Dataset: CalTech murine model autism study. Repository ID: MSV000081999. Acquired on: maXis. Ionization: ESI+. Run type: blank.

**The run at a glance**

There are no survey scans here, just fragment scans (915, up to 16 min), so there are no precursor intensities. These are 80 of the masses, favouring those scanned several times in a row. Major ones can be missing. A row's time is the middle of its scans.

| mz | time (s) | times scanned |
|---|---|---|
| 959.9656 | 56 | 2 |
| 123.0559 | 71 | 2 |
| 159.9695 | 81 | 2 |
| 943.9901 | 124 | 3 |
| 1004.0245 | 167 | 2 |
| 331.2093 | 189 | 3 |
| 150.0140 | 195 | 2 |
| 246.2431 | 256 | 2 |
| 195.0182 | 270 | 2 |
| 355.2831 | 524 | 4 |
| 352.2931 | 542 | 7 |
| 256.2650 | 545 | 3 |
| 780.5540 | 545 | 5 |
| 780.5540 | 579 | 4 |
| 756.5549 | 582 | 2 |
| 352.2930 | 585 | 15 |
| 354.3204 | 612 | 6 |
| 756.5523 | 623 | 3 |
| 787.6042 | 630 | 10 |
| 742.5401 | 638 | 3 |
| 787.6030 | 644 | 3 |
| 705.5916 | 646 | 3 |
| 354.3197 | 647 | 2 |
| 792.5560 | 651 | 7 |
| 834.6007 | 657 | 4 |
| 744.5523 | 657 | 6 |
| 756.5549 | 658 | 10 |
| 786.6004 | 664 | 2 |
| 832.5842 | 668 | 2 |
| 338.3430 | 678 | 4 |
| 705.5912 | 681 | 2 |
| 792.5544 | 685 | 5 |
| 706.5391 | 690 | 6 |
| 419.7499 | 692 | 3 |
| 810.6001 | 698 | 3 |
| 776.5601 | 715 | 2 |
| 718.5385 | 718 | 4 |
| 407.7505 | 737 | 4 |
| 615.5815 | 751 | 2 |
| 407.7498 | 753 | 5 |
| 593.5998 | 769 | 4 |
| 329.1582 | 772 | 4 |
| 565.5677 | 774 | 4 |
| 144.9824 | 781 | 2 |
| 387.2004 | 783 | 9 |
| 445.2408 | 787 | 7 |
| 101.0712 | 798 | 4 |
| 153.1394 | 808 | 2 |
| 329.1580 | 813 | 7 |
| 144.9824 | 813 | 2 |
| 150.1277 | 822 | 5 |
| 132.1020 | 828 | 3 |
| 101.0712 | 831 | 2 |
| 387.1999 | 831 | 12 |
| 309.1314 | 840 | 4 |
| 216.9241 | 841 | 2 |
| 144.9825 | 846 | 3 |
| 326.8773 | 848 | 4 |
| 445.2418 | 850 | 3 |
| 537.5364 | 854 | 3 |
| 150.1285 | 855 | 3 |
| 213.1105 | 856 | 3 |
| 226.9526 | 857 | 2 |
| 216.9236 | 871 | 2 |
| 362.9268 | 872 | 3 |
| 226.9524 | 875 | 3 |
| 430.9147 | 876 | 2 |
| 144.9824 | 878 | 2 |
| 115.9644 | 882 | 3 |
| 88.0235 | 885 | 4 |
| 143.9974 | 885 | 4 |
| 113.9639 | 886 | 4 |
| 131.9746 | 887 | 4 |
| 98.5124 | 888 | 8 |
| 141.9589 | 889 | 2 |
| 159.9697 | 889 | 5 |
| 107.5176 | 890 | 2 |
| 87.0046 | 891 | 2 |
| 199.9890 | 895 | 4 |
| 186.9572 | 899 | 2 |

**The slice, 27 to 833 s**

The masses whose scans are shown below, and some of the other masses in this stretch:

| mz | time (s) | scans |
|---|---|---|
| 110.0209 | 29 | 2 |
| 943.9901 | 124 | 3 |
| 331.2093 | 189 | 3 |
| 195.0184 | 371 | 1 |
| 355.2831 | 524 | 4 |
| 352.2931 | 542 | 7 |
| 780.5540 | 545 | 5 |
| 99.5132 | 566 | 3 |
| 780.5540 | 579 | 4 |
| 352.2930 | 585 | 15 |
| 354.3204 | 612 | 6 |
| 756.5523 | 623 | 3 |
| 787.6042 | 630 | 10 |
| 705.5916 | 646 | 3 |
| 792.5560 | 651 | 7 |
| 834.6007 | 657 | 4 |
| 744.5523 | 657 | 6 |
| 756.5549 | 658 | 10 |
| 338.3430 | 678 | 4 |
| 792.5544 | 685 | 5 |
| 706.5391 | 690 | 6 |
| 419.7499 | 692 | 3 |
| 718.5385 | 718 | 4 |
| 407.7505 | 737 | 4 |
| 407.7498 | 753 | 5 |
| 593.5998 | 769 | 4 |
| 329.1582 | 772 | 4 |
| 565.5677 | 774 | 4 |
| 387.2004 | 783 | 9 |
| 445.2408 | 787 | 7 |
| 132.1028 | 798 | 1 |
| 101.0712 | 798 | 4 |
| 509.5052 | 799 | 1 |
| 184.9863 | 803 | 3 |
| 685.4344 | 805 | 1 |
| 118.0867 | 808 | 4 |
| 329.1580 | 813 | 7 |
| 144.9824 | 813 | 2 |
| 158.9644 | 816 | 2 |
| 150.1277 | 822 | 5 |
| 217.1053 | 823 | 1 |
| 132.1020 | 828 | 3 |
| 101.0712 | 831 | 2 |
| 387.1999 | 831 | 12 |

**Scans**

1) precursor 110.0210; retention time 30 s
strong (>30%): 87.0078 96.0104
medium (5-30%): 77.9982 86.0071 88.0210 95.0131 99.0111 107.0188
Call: Likely inorganic or metal-containing ion. (p = 0.81)

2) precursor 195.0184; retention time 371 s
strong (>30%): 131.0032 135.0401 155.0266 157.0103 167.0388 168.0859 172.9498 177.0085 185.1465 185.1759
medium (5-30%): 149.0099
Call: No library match. No confident formula. Neutral losses: H2O to 177.0085, CH2O2 + H2O to 131.0032.

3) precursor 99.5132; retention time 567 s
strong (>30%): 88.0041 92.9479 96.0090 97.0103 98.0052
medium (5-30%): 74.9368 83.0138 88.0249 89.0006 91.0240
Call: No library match. No confident formula.

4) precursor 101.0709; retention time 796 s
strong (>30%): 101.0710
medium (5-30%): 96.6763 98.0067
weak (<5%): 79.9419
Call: Tentative composition C4H9N2O+. A better scan would help confirm this.

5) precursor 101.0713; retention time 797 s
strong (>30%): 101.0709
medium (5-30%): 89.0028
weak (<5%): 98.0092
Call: Tentative composition C4H9N2O+. A better scan would help confirm this.

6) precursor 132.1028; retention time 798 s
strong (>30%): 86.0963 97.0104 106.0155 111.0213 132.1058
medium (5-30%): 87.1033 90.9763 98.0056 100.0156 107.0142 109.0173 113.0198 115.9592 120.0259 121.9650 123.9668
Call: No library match. No confident formula. Neutral losses: CH2O2 to 86.0963.

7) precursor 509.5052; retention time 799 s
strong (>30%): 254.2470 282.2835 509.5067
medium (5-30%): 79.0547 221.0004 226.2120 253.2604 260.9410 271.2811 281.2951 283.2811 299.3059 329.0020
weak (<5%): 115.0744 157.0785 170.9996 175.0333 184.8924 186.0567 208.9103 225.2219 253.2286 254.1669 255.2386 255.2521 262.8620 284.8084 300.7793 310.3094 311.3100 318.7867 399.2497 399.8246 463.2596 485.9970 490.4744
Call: Ion formula C32H65N2O2+; adduct and structure open. A better scan would help confirm this.

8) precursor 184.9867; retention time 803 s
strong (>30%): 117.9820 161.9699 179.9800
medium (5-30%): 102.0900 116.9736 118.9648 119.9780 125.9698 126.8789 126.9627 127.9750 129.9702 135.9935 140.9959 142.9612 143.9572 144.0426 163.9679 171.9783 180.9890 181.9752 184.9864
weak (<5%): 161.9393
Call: Likely inorganic or metal-containing ion. (p = 0.80)

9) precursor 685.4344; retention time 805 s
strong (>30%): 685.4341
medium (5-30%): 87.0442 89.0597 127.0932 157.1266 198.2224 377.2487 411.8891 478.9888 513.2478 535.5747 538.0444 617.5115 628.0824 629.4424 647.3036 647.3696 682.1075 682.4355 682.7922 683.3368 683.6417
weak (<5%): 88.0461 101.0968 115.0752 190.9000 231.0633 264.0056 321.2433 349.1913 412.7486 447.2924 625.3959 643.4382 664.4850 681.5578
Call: Ion formula C42H63NaO4P+; adduct and structure open. Another ion of the same compound would help confirm this.

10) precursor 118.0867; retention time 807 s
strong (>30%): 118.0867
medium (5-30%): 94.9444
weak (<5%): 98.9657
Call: Tentative composition C5H12NO2+.

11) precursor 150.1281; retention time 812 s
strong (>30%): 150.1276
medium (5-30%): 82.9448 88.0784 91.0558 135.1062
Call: Tentative composition C10H16N+. A better scan would help confirm this.

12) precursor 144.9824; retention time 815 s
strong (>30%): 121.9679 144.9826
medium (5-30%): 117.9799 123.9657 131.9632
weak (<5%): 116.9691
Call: Likely inorganic or metal-containing ion. (p = 0.80)

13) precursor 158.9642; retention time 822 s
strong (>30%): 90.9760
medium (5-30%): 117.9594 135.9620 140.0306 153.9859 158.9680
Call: Likely salt cluster ion. A better scan would help confirm this. (p = 0.94)

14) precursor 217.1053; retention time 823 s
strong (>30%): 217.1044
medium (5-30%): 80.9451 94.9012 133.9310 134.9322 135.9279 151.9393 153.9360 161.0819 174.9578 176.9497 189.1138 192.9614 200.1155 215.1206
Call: Likely inorganic or metal-containing ion. A better scan would help confirm this. (p = 0.78)

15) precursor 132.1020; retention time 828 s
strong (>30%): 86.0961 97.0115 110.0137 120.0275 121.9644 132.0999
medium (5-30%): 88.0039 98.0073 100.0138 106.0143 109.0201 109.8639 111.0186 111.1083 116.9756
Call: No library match. No confident formula. Neutral losses: CH2O2 to 86.0961.

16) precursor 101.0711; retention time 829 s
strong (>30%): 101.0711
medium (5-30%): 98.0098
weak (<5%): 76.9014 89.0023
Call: Tentative composition C4H9N2O+.

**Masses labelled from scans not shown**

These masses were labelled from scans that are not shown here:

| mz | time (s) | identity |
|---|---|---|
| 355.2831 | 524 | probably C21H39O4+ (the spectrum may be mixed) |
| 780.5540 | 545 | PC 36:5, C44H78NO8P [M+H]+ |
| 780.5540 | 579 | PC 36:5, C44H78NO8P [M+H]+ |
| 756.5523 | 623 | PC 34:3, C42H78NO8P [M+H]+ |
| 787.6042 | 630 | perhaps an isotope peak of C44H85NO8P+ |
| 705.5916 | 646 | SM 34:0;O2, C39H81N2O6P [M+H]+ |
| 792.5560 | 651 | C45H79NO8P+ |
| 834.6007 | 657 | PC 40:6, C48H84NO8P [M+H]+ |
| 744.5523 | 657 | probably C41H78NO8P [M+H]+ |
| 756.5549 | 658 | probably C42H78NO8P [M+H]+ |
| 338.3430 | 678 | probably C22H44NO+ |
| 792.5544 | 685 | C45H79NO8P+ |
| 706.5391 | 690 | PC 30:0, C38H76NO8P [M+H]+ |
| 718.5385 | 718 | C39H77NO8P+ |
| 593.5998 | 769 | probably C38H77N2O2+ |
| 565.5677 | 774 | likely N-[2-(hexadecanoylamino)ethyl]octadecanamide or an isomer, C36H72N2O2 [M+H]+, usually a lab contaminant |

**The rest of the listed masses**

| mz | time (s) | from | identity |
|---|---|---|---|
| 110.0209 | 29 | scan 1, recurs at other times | probably an inorganic or metal-containing ion (perhaps background, or a peak's tail) |
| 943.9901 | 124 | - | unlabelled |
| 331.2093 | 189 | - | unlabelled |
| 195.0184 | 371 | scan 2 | unlabelled |
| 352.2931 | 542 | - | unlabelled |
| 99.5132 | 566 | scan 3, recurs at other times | unlabelled (perhaps background, or a peak's tail) |
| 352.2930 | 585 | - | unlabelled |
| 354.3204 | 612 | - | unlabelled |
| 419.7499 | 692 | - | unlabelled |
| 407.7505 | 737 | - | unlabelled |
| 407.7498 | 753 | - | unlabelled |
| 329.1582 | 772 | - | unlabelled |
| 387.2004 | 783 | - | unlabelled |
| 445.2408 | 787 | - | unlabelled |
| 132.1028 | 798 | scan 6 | unlabelled |
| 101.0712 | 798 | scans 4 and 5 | tentatively C4H9N2O+ |
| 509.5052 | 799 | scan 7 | probably C32H65N2O2+ |
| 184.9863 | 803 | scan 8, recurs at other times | probably an inorganic or metal-containing ion (perhaps background, or a peak's tail) |
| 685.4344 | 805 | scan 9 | probably C42H63NaO4P+ |
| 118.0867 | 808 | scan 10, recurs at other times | tentatively C5H12NO2+ (perhaps background, or a peak's tail) |
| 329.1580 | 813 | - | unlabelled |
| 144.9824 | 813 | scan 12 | probably an inorganic or metal-containing ion |
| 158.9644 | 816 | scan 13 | probably a salt cluster ion |
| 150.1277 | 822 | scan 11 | tentatively C10H16N+ |
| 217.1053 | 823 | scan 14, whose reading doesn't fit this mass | unlabelled |
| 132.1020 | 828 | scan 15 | unlabelled |
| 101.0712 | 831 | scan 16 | tentatively C4H9N2O+ |
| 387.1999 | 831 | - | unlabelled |